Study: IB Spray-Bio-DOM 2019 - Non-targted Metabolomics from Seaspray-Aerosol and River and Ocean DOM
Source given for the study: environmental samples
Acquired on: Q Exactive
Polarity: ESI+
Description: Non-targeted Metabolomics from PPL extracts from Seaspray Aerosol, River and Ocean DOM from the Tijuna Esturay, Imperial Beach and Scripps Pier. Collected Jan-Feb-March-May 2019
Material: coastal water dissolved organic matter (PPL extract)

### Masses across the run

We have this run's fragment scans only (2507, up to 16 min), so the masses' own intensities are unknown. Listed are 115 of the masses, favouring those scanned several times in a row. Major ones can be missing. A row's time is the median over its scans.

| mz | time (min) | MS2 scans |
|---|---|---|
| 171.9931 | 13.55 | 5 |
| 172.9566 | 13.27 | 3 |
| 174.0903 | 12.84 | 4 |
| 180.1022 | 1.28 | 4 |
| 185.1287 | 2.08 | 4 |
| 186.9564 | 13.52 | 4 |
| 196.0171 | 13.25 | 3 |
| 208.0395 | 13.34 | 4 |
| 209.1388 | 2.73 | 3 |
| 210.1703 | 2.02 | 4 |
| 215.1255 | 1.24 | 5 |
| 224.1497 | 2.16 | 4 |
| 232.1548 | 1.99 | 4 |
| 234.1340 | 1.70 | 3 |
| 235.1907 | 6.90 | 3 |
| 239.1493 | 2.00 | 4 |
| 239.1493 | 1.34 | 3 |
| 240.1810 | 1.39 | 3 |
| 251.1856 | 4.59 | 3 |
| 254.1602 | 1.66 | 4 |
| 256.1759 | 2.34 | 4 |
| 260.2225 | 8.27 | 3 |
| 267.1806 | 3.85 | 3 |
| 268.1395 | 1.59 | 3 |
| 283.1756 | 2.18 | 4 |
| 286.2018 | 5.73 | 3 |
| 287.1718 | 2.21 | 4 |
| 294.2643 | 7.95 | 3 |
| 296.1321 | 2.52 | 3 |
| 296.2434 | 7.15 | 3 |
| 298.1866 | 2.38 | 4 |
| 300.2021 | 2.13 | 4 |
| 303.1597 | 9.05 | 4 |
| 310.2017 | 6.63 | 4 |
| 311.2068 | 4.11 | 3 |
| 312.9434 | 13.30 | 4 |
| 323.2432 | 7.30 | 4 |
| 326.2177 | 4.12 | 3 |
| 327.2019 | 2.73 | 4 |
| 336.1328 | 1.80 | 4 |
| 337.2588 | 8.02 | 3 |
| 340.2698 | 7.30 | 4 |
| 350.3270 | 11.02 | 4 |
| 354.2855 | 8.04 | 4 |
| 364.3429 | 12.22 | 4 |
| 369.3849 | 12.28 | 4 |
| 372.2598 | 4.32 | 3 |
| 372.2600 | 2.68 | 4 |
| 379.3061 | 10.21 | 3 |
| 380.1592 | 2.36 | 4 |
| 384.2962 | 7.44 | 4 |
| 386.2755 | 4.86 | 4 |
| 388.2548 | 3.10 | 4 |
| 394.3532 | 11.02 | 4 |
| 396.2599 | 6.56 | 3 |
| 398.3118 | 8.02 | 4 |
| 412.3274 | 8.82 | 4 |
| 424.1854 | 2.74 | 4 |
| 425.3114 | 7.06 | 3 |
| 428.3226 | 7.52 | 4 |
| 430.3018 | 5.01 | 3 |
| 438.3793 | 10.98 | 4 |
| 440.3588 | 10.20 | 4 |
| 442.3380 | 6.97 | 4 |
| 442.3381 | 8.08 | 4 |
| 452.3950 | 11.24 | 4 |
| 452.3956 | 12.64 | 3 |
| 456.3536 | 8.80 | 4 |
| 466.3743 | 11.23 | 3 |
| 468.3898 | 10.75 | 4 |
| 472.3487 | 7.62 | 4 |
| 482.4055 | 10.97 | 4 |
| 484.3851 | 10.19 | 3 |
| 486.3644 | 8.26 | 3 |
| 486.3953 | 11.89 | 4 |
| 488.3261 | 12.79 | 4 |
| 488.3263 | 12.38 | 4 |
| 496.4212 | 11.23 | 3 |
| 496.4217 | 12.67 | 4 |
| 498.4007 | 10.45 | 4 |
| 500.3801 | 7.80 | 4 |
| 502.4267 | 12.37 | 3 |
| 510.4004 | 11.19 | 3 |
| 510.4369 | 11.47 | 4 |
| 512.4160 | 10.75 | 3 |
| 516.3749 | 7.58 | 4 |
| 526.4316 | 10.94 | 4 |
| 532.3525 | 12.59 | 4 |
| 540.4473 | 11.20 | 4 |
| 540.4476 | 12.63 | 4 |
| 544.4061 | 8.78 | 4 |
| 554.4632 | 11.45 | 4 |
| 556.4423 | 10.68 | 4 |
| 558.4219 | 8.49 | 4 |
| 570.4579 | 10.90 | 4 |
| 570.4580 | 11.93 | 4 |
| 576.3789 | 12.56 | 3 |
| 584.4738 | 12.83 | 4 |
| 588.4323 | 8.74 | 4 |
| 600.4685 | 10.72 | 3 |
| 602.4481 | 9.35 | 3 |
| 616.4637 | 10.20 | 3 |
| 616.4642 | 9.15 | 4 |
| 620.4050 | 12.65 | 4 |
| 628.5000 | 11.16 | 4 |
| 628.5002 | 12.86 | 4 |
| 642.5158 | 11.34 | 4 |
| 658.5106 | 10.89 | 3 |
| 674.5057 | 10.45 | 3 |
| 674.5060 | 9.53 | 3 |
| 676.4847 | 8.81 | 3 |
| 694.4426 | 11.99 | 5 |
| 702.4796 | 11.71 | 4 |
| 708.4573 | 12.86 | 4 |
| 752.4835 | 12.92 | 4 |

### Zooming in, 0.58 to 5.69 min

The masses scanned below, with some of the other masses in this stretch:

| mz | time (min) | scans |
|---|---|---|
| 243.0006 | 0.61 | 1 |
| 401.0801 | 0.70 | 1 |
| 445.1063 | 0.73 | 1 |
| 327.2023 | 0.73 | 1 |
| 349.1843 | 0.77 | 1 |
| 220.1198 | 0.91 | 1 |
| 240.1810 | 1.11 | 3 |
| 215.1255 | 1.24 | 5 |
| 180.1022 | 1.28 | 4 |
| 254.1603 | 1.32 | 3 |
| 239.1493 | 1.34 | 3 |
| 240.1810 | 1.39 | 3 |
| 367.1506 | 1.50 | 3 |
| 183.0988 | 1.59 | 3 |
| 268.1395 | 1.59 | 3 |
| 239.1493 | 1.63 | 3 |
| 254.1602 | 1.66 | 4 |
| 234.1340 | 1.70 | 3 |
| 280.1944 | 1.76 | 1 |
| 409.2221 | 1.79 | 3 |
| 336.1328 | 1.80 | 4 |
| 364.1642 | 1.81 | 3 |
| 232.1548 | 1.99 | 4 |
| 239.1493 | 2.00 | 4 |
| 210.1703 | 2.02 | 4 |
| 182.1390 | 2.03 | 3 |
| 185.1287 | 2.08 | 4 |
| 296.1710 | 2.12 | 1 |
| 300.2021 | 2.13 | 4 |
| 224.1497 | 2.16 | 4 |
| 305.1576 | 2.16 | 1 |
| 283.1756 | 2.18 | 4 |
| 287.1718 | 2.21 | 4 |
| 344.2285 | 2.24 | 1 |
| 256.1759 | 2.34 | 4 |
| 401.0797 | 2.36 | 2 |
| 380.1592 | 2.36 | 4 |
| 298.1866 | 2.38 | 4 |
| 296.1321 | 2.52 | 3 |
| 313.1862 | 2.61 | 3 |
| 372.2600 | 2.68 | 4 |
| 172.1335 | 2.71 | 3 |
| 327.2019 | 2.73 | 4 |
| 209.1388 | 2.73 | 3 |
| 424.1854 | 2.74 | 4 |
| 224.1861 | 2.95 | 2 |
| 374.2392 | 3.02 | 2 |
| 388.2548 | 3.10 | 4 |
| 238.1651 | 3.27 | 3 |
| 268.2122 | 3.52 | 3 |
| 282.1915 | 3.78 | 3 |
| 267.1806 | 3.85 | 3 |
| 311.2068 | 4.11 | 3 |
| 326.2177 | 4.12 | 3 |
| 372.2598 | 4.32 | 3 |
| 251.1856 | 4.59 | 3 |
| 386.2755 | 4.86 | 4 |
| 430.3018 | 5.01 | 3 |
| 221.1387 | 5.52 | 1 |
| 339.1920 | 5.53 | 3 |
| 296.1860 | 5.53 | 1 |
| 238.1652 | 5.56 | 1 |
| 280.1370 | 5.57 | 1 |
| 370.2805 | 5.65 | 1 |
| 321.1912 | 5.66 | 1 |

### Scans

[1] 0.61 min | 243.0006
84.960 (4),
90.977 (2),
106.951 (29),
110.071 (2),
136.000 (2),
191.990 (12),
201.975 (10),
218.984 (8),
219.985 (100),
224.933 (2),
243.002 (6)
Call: Reads as inorganic or metal-containing ion. Confidence 0.80.

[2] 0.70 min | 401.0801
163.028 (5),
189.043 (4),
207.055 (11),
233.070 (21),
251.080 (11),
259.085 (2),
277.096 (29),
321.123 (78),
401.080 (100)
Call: Precursor loses SO3 to 321.123. Tentative formulas, best first: C15H23NaO7PS+, score 0.14.

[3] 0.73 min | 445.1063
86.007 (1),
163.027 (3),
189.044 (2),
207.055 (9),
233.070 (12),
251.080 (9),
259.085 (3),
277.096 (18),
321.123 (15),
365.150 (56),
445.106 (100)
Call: Precursor loses SO3 to 365.150.

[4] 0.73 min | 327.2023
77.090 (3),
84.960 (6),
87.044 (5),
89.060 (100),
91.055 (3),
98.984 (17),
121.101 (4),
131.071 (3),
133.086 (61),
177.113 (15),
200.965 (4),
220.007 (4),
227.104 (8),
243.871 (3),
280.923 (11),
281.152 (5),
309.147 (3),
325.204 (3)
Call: Likely heptaethylene glycol, OCCOCCOCCOCCOCCOCCOCCO or a close isomer (C14H30O8, [M+H]+). Confidence 0.78.
Annotated peaks:
- 87.044: C4H7O2+
- 89.060: C4H9O2+
- 177.113: C8H17O4+
Possible structures for C14H30O8 [M+H]+ (probability):
- heptaethylene glycol, OCCOCCOCCOCCOCCOCCOCCO, p=0.41
- something else, p=0.59

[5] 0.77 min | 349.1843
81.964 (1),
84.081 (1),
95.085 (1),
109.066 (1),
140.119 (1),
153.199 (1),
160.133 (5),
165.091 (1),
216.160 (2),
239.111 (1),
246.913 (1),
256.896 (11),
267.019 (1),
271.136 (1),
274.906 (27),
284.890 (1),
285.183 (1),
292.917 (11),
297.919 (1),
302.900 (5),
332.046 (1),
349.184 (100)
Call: Appears at about the same time as scan 4, and the two masses fit one molecule, C14H30O8, as [M+H]+ there and [M+Na]+ here. That would make the ion C14H30NaO8+.

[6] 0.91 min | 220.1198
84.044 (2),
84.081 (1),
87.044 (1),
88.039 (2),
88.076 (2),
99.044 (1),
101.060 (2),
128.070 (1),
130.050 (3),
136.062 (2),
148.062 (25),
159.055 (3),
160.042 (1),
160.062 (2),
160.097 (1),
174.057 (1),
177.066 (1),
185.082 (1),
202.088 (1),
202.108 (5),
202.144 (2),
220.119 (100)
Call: Tentatively Zeatin, CC(=CCNc1nc[nH]c2ncnc1-2)CO or a related isomer (C10H13N5O, [M+H]+). Confidence 0.68.
Annotated peaks:
- 84.044: C4H6NO+
- 84.081: C5H10N+
- 88.076: C4H10NO+
- 136.062: C5H6N5+ (C5H8O lost)
- 148.062: C6H6N5+ (C4H8O lost)
- 159.055: C9H7N2O+ (CH7N3 lost)
- 160.062: C7H6N5+ (C3H8O lost)
- 185.082: C10H9N4+ (H2O + NH3 lost)
- 202.108: C10H12N5+ (H2O lost)
- 220.119: precursor
Possible structures for C10H13N5O [M+H]+ (probability):
- Zeatin, CC(=CCNc1nc[nH]c2ncnc1-2)CO, p=0.25
- something else, p=0.75

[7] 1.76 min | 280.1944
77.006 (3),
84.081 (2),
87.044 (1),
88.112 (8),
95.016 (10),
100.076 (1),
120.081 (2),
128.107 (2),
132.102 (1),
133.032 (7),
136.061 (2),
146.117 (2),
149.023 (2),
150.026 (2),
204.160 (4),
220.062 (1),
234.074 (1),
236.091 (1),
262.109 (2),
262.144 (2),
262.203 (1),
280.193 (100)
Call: Tentative composition C13H30NO3S+. This spectrum alone may not be enough to confirm it. Confidence 0.67.
Annotated peaks:
- 77.006: C2H5OS+
- 87.044: C4H7O2+
- 95.016: C2H7O2S+
- 133.032: C5H9O2S+
- 204.160: C10H22NO3+ (C3H8S lost)
- 280.193: precursor

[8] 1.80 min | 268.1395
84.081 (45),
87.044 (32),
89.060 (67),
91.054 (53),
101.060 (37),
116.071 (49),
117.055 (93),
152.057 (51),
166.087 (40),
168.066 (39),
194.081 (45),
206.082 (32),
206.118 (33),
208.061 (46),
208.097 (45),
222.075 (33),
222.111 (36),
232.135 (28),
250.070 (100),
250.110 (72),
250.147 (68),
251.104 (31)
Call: Tentative composition C10H22NO7+. This spectrum alone may not be enough to confirm it.

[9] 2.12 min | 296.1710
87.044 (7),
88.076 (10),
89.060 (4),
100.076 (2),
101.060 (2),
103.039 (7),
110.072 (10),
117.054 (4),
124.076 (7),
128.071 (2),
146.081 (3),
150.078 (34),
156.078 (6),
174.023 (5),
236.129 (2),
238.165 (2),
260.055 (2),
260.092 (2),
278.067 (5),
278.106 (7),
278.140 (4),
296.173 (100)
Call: Fragments with one fitting formula: 156.078 C6H10N3O2+, 150.078 C6H8N5+, 146.081 C6H12NO3+, 117.054 C5H9O3+, 110.072 C5H8N3+, 103.039 C4H7O3+, 101.060 C5H9O2+, 100.076 C5H10NO+, 89.060 C4H9O2+, 88.076 C4H10NO+, 87.044 C4H7O2+. Often a marker: 110.072 (histidine immonium); isomers are possible.

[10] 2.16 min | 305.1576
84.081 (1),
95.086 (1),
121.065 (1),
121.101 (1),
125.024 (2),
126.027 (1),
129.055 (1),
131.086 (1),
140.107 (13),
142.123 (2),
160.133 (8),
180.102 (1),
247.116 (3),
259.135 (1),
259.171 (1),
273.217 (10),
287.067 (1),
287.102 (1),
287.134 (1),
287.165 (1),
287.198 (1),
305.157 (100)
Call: Ion formula C12H26NaO7+; adduct and structure open. Another ion of the same compound would help confirm this.

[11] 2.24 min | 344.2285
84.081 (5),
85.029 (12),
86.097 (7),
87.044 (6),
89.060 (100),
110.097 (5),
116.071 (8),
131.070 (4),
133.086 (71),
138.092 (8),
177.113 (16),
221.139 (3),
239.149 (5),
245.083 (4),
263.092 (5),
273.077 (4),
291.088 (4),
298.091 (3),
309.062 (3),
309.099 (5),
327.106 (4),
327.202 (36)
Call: [M+NH4]+ of C14H30O8; best candidate, uncertain: heptaethylene glycol, OCCOCCOCCOCCOCCOCCOCCO. Confidence 0.53. Class: Organooxygen compounds.
Annotated peaks:
- 85.029: C4H5O2+
- 87.044: C4H7O2+
- 89.060: C4H9O2+
- 177.113: C8H17O4+
- 239.149: C10H23O6+
- 327.202: C14H31O8+ (NH3 lost)
Possible structures for C14H30O8 [M+NH4]+ (probability):
- heptaethylene glycol, OCCOCCOCCOCCOCCOCCOCCO, p=0.53
- something else, p=0.47

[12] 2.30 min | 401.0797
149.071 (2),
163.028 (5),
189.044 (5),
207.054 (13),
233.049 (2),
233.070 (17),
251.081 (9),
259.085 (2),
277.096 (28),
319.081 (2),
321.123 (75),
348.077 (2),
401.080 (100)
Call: Precursor loses SO3 to 321.123.

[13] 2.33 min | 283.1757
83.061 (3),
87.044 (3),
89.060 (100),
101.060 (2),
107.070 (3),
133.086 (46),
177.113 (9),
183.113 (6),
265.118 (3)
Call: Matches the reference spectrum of Hexaethylene glycol. Formula C12H26O7, ion [M+H]+, structure OCCOCCOCCOCCOCCOCCO. Stereochemistry is not determined.
Annotated peaks:
- 87.044: C4H7O2+
- 89.060: C4H9O2+ (*CCOCCO)
- 177.113: C8H17O4+ (*CCOCCOCCOCCO)

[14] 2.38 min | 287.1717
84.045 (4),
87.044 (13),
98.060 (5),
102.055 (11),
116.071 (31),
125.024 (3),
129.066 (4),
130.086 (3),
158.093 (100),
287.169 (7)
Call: Tentative composition C12H23N4O4+. Confidence 0.89. Class: Carboxylic acids and derivatives. This scan alone may not settle the call.
Annotated peaks:
- 87.044: C4H7O2+
- 98.060: C5H8NO+
- 102.055: C4H8NO2+
- 116.071: C5H10NO2+
- 158.093: C6H12N3O2+
- 287.169: precursor

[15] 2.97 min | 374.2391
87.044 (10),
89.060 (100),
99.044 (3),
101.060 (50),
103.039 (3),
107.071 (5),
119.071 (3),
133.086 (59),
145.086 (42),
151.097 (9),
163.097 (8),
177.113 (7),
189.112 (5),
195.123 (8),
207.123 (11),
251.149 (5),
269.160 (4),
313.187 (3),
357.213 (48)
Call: Tentatively 1,3-bis[2-[2-(2-hydroxyethoxy)ethoxy]ethoxy]propan-2-ol, OCCOCCOCCOCC(O)COCCOCCOCCO or a related isomer (C15H32O9, [M+NH4]+). Confidence 0.50.
Annotated peaks:
- 87.044: C4H7O2+
- 89.060: C4H9O2+
- 101.060: C5H9O2+
- 107.071: C4H11O3+
- 145.086: C7H13O3+
- 151.097: C6H15O4+
- 163.097: C7H15O4+
- 177.113: C8H17O4+
- 189.112: C9H17O4+
- 195.123: C8H19O5+
- 357.213: C15H33O9+ (NH3 lost)
Possible structures for C15H32O9 [M+NH4]+ (probability):
- 1,3-bis[2-[2-(2-hydroxyethoxy)ethoxy]ethoxy]propan-2-ol, OCCOCCOCCOCC(O)COCCOCCOCCO, p=0.32
- OCCOCCOCC(COCCOCCO)OCCOCCO, p=0.07
- OCCOCCOCCOCCOCCOCCOCC(O)CO, p=0.04
- something else, p=0.57

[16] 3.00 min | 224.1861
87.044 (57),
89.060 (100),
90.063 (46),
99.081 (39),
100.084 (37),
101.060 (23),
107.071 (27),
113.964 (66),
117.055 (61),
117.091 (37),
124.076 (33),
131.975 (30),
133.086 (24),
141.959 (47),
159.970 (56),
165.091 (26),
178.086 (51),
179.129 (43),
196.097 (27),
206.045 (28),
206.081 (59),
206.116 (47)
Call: Tentative composition C10H26NO4+.

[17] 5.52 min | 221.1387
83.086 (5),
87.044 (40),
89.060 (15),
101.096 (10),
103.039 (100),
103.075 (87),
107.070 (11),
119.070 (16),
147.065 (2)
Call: C10H21O5+; most likely C10H20O5 as [M+H]+. No structure assigned. Confidence 0.98.
Annotated peaks:
- 83.086: C6H11+
- 87.044: C4H7O2+
- 89.060: C4H9O2+
- 101.096: C6H13O+
- 103.039: C4H7O3+
- 103.075: C5H11O2+
- 107.070: C4H11O3+
- 119.070: C5H11O3+
Possible structures for C10H20O5 [M+H]+ (probability):
- 2-[2-(2-butoxyethoxy)ethoxy]acetic acid, CCCCOCCOCCOCC(=O)O, p=0.34
- something else, p=0.66

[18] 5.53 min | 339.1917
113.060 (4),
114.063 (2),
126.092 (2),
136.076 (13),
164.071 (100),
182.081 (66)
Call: Formula only (level 4): C17H26N2O5, [M+H]+.
Annotated peaks:
- 136.076: C8H10NO+
- 164.071: C9H10NO2+
- 182.081: C9H12NO3+

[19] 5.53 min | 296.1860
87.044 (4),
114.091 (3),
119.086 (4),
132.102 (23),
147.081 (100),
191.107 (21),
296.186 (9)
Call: Ion formula C16H26NO4+; adduct and structure open. Confidence 1.00. Class: Benzene and substituted derivatives.
Annotated peaks:
- 87.044: C4H7O2+
- 132.102: C6H14NO2+
- 147.081: C10H11O+
- 191.107: C12H15O2+
- 296.186: precursor

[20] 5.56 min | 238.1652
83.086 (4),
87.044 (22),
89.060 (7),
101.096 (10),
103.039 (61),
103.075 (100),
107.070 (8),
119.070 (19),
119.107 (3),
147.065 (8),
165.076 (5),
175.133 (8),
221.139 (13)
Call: Elutes with scan 17, and the two masses fit one molecule, C10H20O5, as [M+H]+ there and [M+NH4]+ here. So this ion is probably C10H24NO5+.
Annotated peaks:
- 87.044: C4H7O2+
- 89.060: C4H9O2+
- 101.096: C6H13O+
- 103.039: C4H7O3+
- 103.075: C5H11O2+
- 107.070: C4H11O3+
- 119.070: C5H11O3+
- 165.076: C6H13O5+ (C4H11N lost)
- 175.133: C9H19O3+ (CH5NO2 lost)
- 221.139: C10H21O5+ (NH3 lost)

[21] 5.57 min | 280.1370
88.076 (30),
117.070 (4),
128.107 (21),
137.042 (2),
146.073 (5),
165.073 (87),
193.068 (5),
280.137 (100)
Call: Level 2: 2-Methyl-4'-(methylthio)-2-morpholinopropiophenone | C15H21NO2S | [M+H]+ | CSc1ccc(C(=O)C(C)(C)N2CCOCC2)cc1.
Annotated peaks:
- 88.076: C4H10NO+ (*N1CCOCC1)
- 117.070: C9H9+
- 128.107: C7H14NO+ (*C(C)(C)N1CCOCC1)
- 137.042: C8H9S+
- 165.073: C10H13S+
- 193.068: C11H13OS+ (*C(C)(C)C(=O)c1ccc(SC)cc1)
- 280.137: precursor

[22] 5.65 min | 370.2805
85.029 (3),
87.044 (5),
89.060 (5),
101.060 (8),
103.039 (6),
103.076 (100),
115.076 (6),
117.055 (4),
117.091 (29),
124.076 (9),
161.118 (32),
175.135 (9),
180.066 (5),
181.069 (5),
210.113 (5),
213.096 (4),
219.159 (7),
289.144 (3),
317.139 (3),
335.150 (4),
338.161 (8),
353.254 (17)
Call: C17H40NO7+; most likely C17H36O7 as [M+NH4]+. No structure assigned. Confidence 0.94. Class: Organooxygen compounds.
Annotated peaks:
- 87.044: C4H7O2+
- 89.060: C4H9O2+
- 101.060: C5H9O2+
- 103.039: C4H7O3+
- 103.076: C5H11O2+
- 115.076: C6H11O2+
- 117.091: C6H13O2+
- 161.118: C8H17O3+
- 353.254: C17H37O7+ (NH3 lost)
Possible structures for C17H36O7 [M+NH4]+ (probability):
- CC(O)COC(C)COC(C)COC(C)COC(C)COCCO (in silico), p=0.07
- OCCCOCCCOCCCOCCCOCCOCCCO (in silico), p=0.03
- something else, p=0.90

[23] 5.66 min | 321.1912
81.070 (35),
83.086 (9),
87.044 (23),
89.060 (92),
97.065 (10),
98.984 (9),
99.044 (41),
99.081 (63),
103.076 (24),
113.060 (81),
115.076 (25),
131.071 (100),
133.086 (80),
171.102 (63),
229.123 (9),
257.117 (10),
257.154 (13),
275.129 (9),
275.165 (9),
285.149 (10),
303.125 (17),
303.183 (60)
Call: C15H29O7+; most likely C15H28O7 as [M+H]+. No structure assigned. Confidence 0.78.
Annotated peaks:
- 81.070: C6H9+
- 83.086: C6H11+
- 87.044: C4H7O2+
- 89.060: C4H9O2+
- 97.065: C6H9O+
- 99.044: C5H7O2+
- 99.081: C6H11O+
- 103.076: C5H11O2+
- 113.060: C6H9O2+
- 115.076: C6H11O2+
- 131.071: C6H11O3+
- 171.102: C9H15O3+

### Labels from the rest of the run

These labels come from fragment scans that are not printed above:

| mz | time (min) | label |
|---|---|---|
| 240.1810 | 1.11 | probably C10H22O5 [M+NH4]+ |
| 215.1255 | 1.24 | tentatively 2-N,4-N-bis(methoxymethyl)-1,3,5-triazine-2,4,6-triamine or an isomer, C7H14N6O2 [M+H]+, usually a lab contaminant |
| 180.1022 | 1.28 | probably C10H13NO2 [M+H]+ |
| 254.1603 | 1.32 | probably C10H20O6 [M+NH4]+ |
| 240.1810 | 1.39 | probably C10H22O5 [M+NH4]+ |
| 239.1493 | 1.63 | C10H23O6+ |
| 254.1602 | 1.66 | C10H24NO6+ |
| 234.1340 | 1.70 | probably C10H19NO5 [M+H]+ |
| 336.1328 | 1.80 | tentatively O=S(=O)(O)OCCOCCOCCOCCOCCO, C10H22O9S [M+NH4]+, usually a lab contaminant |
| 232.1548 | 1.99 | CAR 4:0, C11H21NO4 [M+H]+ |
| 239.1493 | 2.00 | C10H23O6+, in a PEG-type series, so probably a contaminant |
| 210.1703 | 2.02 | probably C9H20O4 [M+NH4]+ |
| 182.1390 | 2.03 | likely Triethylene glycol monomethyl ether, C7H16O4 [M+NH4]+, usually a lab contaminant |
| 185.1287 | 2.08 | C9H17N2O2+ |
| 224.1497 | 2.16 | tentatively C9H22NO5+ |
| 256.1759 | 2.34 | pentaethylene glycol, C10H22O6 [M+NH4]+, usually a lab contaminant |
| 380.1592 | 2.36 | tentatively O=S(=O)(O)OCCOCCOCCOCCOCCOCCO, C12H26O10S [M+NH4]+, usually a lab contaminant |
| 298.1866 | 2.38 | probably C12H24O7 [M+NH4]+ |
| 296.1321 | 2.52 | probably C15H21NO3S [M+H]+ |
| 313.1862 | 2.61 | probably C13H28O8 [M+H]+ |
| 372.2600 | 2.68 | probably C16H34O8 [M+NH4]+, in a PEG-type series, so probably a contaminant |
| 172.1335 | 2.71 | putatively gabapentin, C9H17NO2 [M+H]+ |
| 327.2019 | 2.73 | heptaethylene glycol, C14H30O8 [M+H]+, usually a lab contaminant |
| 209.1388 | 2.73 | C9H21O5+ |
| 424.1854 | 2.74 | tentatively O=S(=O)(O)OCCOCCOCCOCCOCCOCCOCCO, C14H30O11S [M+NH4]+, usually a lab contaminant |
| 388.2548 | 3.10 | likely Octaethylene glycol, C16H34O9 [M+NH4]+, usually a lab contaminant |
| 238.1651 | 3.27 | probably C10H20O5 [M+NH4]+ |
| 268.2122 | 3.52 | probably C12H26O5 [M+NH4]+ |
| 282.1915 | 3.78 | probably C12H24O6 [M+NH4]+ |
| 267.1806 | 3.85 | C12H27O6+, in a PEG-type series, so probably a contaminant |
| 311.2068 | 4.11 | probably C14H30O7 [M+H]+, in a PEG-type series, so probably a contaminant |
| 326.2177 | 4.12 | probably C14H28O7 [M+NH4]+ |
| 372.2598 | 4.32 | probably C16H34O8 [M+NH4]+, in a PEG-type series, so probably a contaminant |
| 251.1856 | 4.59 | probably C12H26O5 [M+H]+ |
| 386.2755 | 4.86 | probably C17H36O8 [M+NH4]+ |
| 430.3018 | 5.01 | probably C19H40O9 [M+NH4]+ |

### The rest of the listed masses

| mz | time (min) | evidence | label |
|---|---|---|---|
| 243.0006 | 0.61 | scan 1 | probably an inorganic or metal-containing ion |
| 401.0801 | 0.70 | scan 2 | unassigned |
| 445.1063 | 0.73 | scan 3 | unassigned |
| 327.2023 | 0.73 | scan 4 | likely heptaethylene glycol or an isomer, C14H30O8 [M+H]+, usually a lab contaminant |
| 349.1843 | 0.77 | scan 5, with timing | probably [M+Na]+ of the molecule that gives 327.2023 (likely heptaethylene glycol or an isomer), usually a lab contaminant |
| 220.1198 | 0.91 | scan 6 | tentatively Zeatin or an isomer, C10H13N5O [M+H]+ |
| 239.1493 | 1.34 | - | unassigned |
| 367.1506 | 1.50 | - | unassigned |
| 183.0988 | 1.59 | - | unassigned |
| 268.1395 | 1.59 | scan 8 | tentatively C10H22NO7+ |
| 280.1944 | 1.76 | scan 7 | tentatively C13H30NO3S+ |
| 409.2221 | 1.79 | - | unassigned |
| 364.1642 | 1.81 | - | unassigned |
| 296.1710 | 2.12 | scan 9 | unassigned |
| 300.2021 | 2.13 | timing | probably [M+NH4]+ of the molecule that gives 283.1756 (putatively Hexaethylene glycol), usually a lab contaminant |
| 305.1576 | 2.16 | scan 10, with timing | probably [M+Na]+ of the molecule that gives 283.1756 (putatively Hexaethylene glycol), usually a lab contaminant |
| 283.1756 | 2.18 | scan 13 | putatively Hexaethylene glycol, C12H26O7 [M+H]+, usually a lab contaminant |
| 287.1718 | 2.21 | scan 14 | tentatively C12H23N4O4+ |
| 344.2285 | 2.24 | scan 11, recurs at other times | tentatively heptaethylene glycol, C14H30O8 [M+NH4]+, usually a lab contaminant (perhaps background, or a peak's tail) |
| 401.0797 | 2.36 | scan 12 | unassigned |
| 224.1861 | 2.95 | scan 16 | tentatively C10H26NO4+ |
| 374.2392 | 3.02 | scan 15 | tentatively 1,3-bis[2-[2-(2-hydroxyethoxy)ethoxy]ethoxy]propan-2-ol or an isomer, C15H32O9 [M+NH4]+, usually a lab contaminant |
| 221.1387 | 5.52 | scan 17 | probably C10H20O5 [M+H]+ |
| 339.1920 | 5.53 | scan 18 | probably C17H26N2O5 [M+H]+ |
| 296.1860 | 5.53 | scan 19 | C16H26NO4+ |
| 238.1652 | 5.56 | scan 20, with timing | probably [M+NH4]+ of the molecule that gives 221.1387 (C10H20O5) |
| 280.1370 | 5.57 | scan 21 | putatively 2-Methyl-4'-(methylthio)-2-morpholinopropiophenone, C15H21NO2S [M+H]+, usually a lab contaminant |
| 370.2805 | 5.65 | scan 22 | probably C17H36O7 [M+NH4]+, in a PEG-type series, so probably a contaminant |
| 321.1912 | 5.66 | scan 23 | probably C15H28O7 [M+H]+ |

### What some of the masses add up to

- At 0.73 min, 2 masses probably come from one molecule, likely heptaethylene glycol or an isomer (C14H30O8), usually a lab contaminant: 327.2023 [M+H]+ and 349.1843 [M+Na]+.
- At 2.18 min, 3 masses probably come from one molecule, putatively Hexaethylene glycol (C12H26O7), usually a lab contaminant: 283.1756 [M+H]+, 305.1576 [M+Na]+ and 300.2021 [M+NH4]+.
- At 5.52 min, 2 masses probably come from one molecule, C10H20O5: 221.1387 [M+H]+ and 238.1652 [M+NH4]+.